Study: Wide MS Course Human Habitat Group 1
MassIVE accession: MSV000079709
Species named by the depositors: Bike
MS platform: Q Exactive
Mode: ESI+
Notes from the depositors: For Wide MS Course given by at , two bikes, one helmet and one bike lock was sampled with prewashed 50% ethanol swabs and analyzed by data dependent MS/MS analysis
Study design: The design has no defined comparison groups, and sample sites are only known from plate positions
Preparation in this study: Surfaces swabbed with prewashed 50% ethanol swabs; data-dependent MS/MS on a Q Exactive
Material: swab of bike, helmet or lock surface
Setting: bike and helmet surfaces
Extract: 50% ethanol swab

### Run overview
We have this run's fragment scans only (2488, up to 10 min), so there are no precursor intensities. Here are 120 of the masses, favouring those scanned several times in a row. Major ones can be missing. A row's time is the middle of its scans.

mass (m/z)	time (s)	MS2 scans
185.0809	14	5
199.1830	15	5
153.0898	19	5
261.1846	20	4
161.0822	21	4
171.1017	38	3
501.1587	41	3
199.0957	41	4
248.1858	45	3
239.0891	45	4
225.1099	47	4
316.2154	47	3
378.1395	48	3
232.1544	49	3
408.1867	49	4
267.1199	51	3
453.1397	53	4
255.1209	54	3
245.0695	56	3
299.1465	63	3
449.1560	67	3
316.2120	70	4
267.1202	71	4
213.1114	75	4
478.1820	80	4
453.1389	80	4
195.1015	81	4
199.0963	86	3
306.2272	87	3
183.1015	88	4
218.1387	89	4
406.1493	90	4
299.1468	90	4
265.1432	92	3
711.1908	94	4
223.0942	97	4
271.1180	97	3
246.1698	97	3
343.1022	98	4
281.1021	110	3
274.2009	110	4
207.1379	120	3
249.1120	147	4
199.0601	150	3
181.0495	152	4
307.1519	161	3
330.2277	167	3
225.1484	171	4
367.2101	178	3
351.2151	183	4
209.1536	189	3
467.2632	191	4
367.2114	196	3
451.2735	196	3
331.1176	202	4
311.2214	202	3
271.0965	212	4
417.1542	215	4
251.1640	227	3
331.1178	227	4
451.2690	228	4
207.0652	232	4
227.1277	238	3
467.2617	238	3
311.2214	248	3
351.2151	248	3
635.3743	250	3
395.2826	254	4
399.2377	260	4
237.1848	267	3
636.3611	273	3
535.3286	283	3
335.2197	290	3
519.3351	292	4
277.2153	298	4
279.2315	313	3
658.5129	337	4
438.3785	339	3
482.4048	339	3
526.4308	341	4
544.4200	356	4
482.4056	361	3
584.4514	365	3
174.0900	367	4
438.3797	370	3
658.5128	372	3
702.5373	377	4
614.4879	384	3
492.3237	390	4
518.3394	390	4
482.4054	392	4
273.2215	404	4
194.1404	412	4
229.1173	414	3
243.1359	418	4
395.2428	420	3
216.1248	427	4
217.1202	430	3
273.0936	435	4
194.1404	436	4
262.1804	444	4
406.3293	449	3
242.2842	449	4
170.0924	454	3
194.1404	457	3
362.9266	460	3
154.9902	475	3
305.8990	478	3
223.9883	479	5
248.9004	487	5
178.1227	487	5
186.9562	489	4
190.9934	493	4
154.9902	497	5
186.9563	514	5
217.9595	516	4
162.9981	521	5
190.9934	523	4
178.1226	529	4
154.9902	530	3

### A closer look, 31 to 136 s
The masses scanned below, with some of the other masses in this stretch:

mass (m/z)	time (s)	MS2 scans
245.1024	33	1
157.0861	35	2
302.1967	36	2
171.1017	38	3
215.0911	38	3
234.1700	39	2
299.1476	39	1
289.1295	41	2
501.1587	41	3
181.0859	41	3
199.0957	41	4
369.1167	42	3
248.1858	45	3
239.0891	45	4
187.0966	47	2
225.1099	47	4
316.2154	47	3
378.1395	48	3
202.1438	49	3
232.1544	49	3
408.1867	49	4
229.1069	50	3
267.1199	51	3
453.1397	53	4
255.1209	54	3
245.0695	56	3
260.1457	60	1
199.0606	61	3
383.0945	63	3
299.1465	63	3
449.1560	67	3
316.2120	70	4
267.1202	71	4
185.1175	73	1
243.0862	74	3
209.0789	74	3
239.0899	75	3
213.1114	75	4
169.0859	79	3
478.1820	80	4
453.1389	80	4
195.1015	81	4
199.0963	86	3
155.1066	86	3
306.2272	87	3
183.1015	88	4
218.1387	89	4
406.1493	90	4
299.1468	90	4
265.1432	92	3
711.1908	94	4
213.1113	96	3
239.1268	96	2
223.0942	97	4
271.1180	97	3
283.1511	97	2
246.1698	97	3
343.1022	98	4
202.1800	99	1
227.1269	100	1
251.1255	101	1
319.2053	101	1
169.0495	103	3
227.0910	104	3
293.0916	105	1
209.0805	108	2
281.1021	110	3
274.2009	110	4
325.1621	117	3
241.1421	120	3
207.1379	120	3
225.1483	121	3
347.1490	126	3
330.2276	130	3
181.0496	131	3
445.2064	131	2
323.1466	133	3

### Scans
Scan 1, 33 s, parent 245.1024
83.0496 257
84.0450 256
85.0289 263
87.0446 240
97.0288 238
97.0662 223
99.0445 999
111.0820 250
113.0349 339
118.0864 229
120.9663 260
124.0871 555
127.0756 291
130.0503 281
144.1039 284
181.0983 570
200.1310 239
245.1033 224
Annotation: Mass differences fit C6H10O4 to 99.0445, C6H10O5 to 83.0496. By mass alone: 127.0756 C7H11O2+, 124.0871 C6H10N3+, 113.0349 C4H5N2O2+, 99.0445 C5H7O2+, 97.0288 C5H5O2+, 87.0446 C4H7O2+, 85.0289 C4H5O2+, 84.0450 C4H6NO+, 83.0496 C5H7O+. Commonly read as 84.0450 (glutamate or glutamine fragment), though other structures fit.

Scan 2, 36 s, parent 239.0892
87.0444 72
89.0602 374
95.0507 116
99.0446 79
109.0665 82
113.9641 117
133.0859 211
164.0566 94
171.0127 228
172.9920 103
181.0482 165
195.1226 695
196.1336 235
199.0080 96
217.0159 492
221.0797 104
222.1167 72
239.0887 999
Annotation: Mass differences fit H2O to 221.0797, C2H5NO2 to 164.0566. By mass alone: 164.0566 C6H6N5O+, 99.0446 C5H7O2+, 89.0602 C4H9O2+, 87.0444 C4H7O2+. Commonly read as 89.0602 (polyethylene glycol unit), though other structures fit.

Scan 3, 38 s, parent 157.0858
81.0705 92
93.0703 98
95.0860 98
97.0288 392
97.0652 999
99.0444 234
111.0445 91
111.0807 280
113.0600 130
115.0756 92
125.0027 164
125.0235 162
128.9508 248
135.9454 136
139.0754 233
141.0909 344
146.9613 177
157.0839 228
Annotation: Ion formula C8H13O3+; adduct and structure open. This scan alone may not settle the call. (p = 0.91).
Peak assignments:
81.0705: C6H9+ (loss of C2H4O3)
93.0703: C7H9+ (loss of CH2O2 + H2O)
95.0860: C7H11+ (loss of CH2O3)
97.0288: C5H5O2+ (loss of C3H8O)
97.0652: C6H9O+ (loss of C2H4O2)
99.0444: C5H7O2+ (loss of C3H6O)
111.0445: C6H7O2+ (loss of C2H6O)
111.0807: C7H11O+ (loss of CH2O2)
113.0600: C6H9O2+ (loss of C2H4O)
115.0756: C6H11O2+ (loss of C2H2O)
139.0754: C8H11O2+ (loss of H2O)

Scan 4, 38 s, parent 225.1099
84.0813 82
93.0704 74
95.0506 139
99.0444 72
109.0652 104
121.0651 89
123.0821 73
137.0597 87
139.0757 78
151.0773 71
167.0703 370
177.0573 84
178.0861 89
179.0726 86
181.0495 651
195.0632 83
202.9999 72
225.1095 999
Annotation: By mass alone: 99.0444 C5H7O2+, 84.0813 C5H10N+.

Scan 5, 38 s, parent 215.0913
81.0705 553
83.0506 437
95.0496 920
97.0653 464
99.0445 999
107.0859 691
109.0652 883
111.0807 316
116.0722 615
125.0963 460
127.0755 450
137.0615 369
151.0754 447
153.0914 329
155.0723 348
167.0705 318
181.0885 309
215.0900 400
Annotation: Ion formula probably C10H15O5+. (p = 0.58).
Peak assignments:
81.0705: C6H9+ (loss of C4H6O5)
95.0496: C6H7O+ (loss of C4H8O4)
97.0653: C6H9O+ (loss of C4H6O4)
99.0445: C5H7O2+ (loss of C5H8O3)
107.0859: C8H11+ (loss of C2H4O5)
109.0652: C7H9O+ (loss of C3H6O4)
111.0807: C7H11O+ (loss of C3H4O4)
127.0755: C7H11O2+ (loss of C3H4O3)
151.0754: C9H11O2+ (loss of CH2O2 + H2O)
167.0705: C9H11O3+ (loss of CH4O2)
215.0900: precursor

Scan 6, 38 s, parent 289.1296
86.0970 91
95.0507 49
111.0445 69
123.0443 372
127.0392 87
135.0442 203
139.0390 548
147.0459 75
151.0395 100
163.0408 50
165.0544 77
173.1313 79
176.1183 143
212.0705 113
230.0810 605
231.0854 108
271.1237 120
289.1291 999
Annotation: Likely formula C14H16N4O3 ([M+H]+, ion C14H17N4O3+). (p = 0.77).
Peak assignments:
86.0970: C5H12N+
111.0445: C6H7O2+ (loss of C8H10N4O)
123.0443: C7H7O2+ (loss of C7H10N4O)
127.0392: C6H7O3+ (loss of C8H10N4)
135.0442: C8H7O2+ (loss of C6H10N4O)
139.0390: C7H7O3+ (loss of C7H10N4)
151.0395: C8H7O3+ (loss of C6H10N4)
165.0544: C9H9O3+ (loss of C5H8N4)
176.1183: C10H14N3+ (loss of C4H3NO3)
212.0705: C13H10NO2+ (loss of CH7N3O)
230.0810: C13H12NO3+ (loss of CH5N3)
289.1291: precursor

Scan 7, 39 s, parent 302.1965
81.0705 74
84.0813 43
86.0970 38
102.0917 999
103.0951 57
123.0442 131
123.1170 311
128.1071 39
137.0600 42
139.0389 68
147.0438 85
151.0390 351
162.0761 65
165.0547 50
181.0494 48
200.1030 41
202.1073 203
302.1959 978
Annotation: Ion formula probably C15H28NO5+. (p = 0.66).
Peak assignments:
81.0705: C6H9+
84.0813: C5H10N+
102.0917: C5H12NO+
123.0442: C7H7O2+
123.1170: C9H15+ (loss of C6H13NO5)
137.0600: C8H9O2+
139.0389: C7H7O3+
147.0438: C9H7O2+
151.0390: C8H7O3+
162.0761: C6H12NO4+ (loss of C9H16O)
165.0547: C9H9O3+
202.1073: C9H16NO4+ (loss of C6H12O)
302.1959: precursor
Possible structures for C15H27NO5 [M+H]+ (probability):
CC1(C)CC(O)CC(C)(C)N1CCOC(=O)CCC(=O)O: 41%
CC1(C)CC(OC(=O)CCC(=O)O)CC(C)(C)N1CCO: 8%
not listed: 51%

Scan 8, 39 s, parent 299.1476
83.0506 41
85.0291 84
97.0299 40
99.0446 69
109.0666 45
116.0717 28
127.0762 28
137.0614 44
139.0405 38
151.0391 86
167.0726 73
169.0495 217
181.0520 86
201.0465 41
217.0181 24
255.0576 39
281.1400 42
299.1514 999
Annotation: By mass alone: 99.0446 C5H7O2+, 85.0291 C4H5O2+.

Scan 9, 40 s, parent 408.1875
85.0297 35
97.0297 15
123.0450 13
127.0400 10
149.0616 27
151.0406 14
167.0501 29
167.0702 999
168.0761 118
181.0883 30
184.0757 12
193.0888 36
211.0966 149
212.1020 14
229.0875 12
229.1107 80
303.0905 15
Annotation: [M+NH4]+ of C17H26O10; a weak lead is COc1cc(CC(O)CO)cc(OC)c1OC1OC(CO)C(O)C(O)C1O or something close to it. (p = 0.53).
Peak assignments:
167.0702: C9H11O3+
211.0966: C11H15O4+ (loss of C6H15NO6)

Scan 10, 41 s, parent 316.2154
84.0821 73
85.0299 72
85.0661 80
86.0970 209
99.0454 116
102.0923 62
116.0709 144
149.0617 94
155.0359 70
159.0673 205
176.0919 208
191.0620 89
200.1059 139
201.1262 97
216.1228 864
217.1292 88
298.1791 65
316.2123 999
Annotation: By mass alone: 116.0709 C5H10NO2+, 86.0970 C5H12N+. Commonly read as 86.0970 (leucine or isoleucine immonium), though other structures fit.

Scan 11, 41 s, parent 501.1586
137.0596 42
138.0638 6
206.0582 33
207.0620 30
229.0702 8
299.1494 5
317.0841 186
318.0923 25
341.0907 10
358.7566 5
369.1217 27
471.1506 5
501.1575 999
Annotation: [M+Na]+ of C20H30O13; a weak lead is COc1cc(OC)c(OC2OC(COC3OCC(O)(CO)C3O)C(O)C(O)C2O)c(OC)c1 or something close to it. (p = 0.51). Class: Organooxygen compounds.
Peak assignments:
137.0596: C8H9O2+
206.0582: C11H10O4+•
207.0620: C9H12NaO4+
229.0702: C10H13O6+
317.0841: C11H18NaO9+ (loss of C9H12O4)
501.1575: precursor

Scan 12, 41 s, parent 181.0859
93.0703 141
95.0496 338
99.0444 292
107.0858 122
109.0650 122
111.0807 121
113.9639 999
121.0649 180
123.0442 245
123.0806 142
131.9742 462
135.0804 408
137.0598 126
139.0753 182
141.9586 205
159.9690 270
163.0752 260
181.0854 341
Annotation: Ion formula probably C10H13O3+. (p = 0.67).
Peak assignments:
93.0703: C7H9+ (loss of C3H4O3)
95.0496: C6H7O+ (loss of C4H6O2)
99.0444: C5H7O2+ (loss of C5H6O)
107.0858: C8H11+ (loss of C2H2O3)
109.0650: C7H9O+ (loss of C3H4O2)
111.0807: C7H11O+ (loss of C3H2O2)
121.0649: C8H9O+ (loss of C2H4O2)
123.0442: C7H7O2+ (loss of C3H6O)
137.0598: C8H9O2+ (loss of C2H4O)
139.0753: C8H11O2+ (loss of C2H2O)
163.0752: C10H11O2+ (loss of H2O)
181.0854: precursor

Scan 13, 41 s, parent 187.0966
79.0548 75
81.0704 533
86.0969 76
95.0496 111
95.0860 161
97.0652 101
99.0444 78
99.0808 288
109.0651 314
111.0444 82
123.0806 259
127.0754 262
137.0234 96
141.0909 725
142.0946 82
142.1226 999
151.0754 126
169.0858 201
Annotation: Likely formula C9H14O4 ([M+H]+, ion C9H15O4+). (p = 0.98).
Peak assignments:
79.0548: C6H7+ (loss of C3H8O4)
81.0704: C6H9+ (loss of C3H6O4)
95.0496: C6H7O+ (loss of C3H8O3)
95.0860: C7H11+ (loss of C2H4O4)
97.0652: C6H9O+ (loss of C3H6O3)
99.0444: C5H7O2+ (loss of C4H8O2)
99.0808: C6H11O+ (loss of C3H4O3)
109.0651: C7H9O+ (loss of C2H6O3)
111.0444: C6H7O2+ (loss of C3H8O2)
127.0754: C7H11O2+ (loss of C2H4O2)
141.0909: C8H13O2+ (loss of CH2O2)
151.0754: C9H11O2+ (loss of 2 H2O)
169.0858: C9H13O3+ (loss of H2O)

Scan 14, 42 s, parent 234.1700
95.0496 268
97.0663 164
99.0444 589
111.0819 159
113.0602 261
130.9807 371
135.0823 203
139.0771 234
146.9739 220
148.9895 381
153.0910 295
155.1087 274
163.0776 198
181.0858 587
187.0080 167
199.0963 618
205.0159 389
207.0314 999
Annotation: Likely formula C11H20O4 ([M+NH4]+, ion C11H24NO4+). Much of the strong signal is not assigned to this ion.

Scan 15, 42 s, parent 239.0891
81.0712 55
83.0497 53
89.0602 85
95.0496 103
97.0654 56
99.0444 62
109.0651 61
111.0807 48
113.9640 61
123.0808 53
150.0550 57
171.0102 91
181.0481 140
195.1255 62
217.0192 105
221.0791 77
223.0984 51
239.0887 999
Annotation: Likely formula C10H16O5 ([M+Na]+, ion C10H16NaO5+).

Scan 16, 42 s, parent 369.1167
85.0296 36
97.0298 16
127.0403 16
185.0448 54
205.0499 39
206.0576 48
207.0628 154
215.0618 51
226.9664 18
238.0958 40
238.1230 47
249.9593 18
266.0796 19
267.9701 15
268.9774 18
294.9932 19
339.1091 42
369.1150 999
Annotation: Ion formula probably C15H22NaO9+.

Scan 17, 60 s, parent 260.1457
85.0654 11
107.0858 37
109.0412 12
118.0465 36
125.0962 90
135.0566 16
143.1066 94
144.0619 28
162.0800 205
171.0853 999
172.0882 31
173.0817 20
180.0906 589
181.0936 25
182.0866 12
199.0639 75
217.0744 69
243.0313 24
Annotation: Not annotated.

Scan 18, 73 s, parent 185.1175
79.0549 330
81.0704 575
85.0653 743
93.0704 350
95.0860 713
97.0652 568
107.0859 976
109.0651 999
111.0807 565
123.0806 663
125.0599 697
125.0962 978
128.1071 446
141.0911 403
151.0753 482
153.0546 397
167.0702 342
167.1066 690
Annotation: Likely formula C10H16O3 ([M+H]+, ion C10H17O3+). (p = 0.89).
Peak assignments:
79.0549: C6H7+ (loss of C4H10O3)
81.0704: C6H9+ (loss of C4H8O3)
85.0653: C5H9O+ (loss of C5H8O2)
93.0704: C7H9+ (loss of C3H8O3)
95.0860: C7H11+ (loss of C3H6O3)
97.0652: C6H9O+ (loss of C4H8O2)
107.0859: C8H11+ (loss of C2H6O3)
109.0651: C7H9O+ (loss of C3H8O2)
111.0807: C7H11O+ (loss of C3H6O2)
125.0599: C7H9O2+ (loss of C3H8O)
141.0911: C8H13O2+ (loss of C2H4O)
151.0753: C9H11O2+
167.1066: C10H15O2+ (loss of H2O)
Possible structures for C10H16O3 [M+H]+ (probability):
3-isopropenyl-6-oxoheptanoic acid, C=C(C)C(CCC(C)=O)CC(=O)O: 14%
not listed: 86%

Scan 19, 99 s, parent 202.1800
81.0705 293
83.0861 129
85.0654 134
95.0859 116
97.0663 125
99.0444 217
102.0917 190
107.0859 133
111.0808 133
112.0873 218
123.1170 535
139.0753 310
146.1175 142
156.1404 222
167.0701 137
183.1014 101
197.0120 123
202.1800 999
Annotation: Ion formula C11H24NO2+; adduct and structure open.

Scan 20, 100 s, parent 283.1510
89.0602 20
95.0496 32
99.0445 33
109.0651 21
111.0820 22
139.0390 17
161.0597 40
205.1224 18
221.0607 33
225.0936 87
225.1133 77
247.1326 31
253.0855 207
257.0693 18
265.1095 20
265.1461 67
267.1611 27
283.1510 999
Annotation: Ion formula probably C13H24NaO5+. This scan alone may not settle the call.

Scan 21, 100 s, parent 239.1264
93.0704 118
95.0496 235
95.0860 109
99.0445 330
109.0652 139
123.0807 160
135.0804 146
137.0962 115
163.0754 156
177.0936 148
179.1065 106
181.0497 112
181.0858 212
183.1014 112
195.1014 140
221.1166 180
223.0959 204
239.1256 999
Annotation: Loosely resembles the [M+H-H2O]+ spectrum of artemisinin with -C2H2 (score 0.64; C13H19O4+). Mass differences fit H2O to 221.1166, C2H4O2 to 179.1065. By mass alone: 137.0962 C9H13O+, 109.0652 C7H9O+, 99.0445 C5H7O2+, 95.0860 C7H11+, 95.0496 C6H7O+, 93.0704 C7H9+.

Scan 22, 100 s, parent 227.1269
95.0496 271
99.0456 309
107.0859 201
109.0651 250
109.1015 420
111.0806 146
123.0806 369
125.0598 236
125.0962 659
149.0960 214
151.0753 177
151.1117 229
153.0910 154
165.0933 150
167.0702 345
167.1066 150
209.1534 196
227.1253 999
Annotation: Tentative formulas, best first: C12H19O4+ 0.83. If C12H19O4+: peaks explained: 167.1066 C10H15O2+, 167.0702 C9H11O3+, 151.1117 C10H15O+, 151.0753 C9H11O2+, 125.0598 C7H9O2+, 111.0806 C7H11O+, 109.1015 C8H13+, 109.0651 C7H9O+, 107.0859 C8H11+, 95.0496 C6H7O+. Mass differences fit C2H4O2 to 167.1066.

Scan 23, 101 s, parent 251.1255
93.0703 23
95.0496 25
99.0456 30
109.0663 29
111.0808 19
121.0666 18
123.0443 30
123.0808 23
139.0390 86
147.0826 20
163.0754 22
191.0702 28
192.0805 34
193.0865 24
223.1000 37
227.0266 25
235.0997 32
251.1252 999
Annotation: Likely formula C12H20O4 ([M+Na]+, ion C12H20NaO4+).

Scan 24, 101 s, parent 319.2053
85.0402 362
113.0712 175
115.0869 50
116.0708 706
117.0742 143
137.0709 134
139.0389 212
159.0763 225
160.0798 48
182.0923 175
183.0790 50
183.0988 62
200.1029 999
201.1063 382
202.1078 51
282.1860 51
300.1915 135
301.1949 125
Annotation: Mass differences fit H2O to 301.1949. By mass alone: 159.0763 C6H11N2O3+, 116.0708 C5H10NO2+, 113.0712 C5H9N2O+, 85.0402 C3H5N2O+.

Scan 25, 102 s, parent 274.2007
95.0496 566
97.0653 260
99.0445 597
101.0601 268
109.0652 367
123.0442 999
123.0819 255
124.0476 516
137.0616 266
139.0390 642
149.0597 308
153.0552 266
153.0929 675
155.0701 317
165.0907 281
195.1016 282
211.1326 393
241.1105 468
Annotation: Ion formula probably C14H28NO4+. This scan alone may not settle the call.

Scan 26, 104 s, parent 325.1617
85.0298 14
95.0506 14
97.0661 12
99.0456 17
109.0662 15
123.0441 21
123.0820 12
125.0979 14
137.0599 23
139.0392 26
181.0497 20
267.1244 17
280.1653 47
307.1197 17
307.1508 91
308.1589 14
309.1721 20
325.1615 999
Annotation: Likely formula C15H26O6 ([M+Na]+, ion C15H26NaO6+). (p = 0.79).
Peak assignments:
123.0441: C7H7O2+
137.0599: C8H9O2+
139.0392: C7H7O3+
307.1508: C15H24NaO5+ (loss of H2O)
325.1615: precursor

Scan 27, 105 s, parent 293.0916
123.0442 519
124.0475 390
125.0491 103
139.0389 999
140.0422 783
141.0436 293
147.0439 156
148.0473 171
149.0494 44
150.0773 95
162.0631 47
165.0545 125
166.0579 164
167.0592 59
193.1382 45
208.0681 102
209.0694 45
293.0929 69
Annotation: By mass alone: 139.0389 C7H7O3+, 123.0442 C7H7O2+.

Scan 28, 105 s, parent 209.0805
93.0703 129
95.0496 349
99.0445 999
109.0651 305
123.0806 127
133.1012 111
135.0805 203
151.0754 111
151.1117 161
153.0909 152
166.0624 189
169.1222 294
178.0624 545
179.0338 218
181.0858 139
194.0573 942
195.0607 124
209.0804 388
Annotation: Likely formula C11H12O4 ([M+H]+, ion C11H13O4+). (p = 0.82).
Peak assignments:
93.0703: C7H9+ (loss of C4H4O4)
95.0496: C6H7O+ (loss of C5H6O3)
99.0445: C5H7O2+ (loss of C6H6O2)
109.0651: C7H9O+ (loss of C4H4O3)
151.0754: C9H11O2+ (loss of C2H2O2)
166.0624: C9H10O3+•
178.0624: C10H10O3+•
179.0338: C9H7O4+ (loss of C2H6)
181.0858: C10H13O3+ (loss of CO)
194.0573: C10H10O4+•
209.0804: precursor
Possible structures for C11H12O4 [M+H]+ (probability):
4,6,7-trimethoxy-1-benzofuran, COc1cc(OC)c2ccoc2c1OC: 21%
4,5,7-trimethoxy-2-benzofuran, COc1cc(OC)c2cocc2c1OC: 4%
4,5,6-trimethoxy-1-benzofuran, COc1cc2occc2c(OC)c1OC: 4%
not listed: 71%

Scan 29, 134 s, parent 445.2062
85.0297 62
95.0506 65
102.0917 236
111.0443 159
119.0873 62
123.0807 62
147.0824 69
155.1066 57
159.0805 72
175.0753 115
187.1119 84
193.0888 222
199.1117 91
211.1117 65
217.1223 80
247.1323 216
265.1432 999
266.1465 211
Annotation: Likely dihydrophaseic acid 4-O-glucoside, CC(C=CC1(O)C2(C)COC1(C)CC(OC1OC(CO)C(O)C(O)C1O)C2)=CC(=O)O or a close isomer (C21H32O10, [M+H]+). (p = 0.72). Class: Prenol lipids.
Peak assignments:
111.0443: C6H7O2+
155.1066: C9H15O2+
159.0805: C11H11O+
175.0753: C11H11O2+
187.1119: C13H15O+
199.1117: C14H15O+
211.1117: C15H15O+
217.1223: C14H17O2+
247.1323: C15H19O3+ (loss of C6H14O7)
265.1432: C15H21O4+ (loss of C6H12O6)

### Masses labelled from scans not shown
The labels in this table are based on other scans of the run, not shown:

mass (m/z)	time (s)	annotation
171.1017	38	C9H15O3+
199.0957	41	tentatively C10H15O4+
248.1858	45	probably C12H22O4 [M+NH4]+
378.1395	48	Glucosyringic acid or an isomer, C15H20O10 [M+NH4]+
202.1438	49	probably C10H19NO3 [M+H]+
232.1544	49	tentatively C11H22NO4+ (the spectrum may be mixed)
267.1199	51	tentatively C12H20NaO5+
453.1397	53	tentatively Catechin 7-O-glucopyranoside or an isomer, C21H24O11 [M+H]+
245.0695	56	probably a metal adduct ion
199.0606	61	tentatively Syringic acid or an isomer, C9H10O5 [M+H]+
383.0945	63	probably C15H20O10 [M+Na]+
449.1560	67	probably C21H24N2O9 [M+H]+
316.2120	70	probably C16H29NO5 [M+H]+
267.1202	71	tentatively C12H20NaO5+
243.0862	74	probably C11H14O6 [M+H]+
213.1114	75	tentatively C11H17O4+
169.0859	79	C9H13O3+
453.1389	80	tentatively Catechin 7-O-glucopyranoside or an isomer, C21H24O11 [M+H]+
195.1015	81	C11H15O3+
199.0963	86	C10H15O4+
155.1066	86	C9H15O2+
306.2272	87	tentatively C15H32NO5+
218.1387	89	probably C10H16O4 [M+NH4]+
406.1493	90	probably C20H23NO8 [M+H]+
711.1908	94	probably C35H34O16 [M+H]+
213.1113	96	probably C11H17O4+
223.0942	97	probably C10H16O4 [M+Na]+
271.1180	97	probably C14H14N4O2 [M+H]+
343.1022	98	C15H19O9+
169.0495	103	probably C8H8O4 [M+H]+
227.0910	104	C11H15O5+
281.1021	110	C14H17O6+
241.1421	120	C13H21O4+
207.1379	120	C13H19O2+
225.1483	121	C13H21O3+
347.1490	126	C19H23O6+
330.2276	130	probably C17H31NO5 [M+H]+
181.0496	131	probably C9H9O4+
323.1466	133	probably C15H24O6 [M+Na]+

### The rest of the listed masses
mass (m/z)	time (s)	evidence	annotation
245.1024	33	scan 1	unassigned
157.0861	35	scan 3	probably C8H13O3+
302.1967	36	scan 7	tentatively C15H28NO5+
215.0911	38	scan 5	tentatively C10H15O5+
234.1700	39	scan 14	probably C11H20O4 [M+NH4]+ (the spectrum may be mixed)
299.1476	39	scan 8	unassigned
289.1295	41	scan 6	probably C14H16N4O3 [M+H]+
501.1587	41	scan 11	tentatively COc1cc(OC)c(OC2OC(COC3OCC(O)(CO)C3O)C(O)C(O)C2O)c(OC)c1 or an isomer, C20H30O13 [M+Na]+
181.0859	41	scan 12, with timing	probably [M+H-2H2O]+ of the molecule that gives 239.0891 (C10H16O5)
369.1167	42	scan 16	tentatively C15H22NaO9+
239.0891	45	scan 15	probably C10H16O5 [M+Na]+
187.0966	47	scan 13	probably C9H14O4 [M+H]+
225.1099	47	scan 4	unassigned
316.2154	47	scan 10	unassigned
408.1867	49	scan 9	tentatively COc1cc(CC(O)CO)cc(OC)c1OC1OC(CO)C(O)C(O)C1O or an isomer, C17H26O10 [M+NH4]+
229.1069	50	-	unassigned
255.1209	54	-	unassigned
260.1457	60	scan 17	unassigned
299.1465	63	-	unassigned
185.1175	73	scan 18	probably C10H16O3 [M+H]+
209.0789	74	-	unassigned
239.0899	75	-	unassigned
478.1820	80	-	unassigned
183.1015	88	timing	probably [M+H-H2O]+ of the molecule that gives 218.1387 (C10H16O4)
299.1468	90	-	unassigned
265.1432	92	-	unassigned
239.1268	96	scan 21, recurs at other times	unassigned (perhaps background, or a peak's tail)
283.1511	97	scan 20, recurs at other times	tentatively C13H24NaO5+ (perhaps background, or a peak's tail)
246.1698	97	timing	probably [M+NH4]+ of the molecule that gives 251.1255 (C12H20O4)
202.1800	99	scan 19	probably C11H24NO2+
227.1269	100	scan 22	unassigned
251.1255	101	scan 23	probably C12H20O4 [M+Na]+
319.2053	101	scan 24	unassigned
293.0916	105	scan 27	unassigned
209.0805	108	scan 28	probably C11H12O4 [M+H]+
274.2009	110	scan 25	tentatively C14H28NO4+
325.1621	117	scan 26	probably C15H26O6 [M+Na]+
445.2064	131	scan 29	likely dihydrophaseic acid 4-O-glucoside or an isomer, C21H32O10 [M+H]+

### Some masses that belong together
- At 45 s, 2 masses probably come from one molecule, C10H16O5: 239.0891 [M+Na]+ and 181.0859 [M+H-2H2O]+.
- At 89 s, 2 masses probably come from one molecule, C10H16O4: 218.1387 [M+NH4]+ and 183.1015 [M+H-H2O]+.
- At 101 s, 2 masses probably come from one molecule, C12H20O4: 251.1255 [M+Na]+ and 246.1698 [M+NH4]+.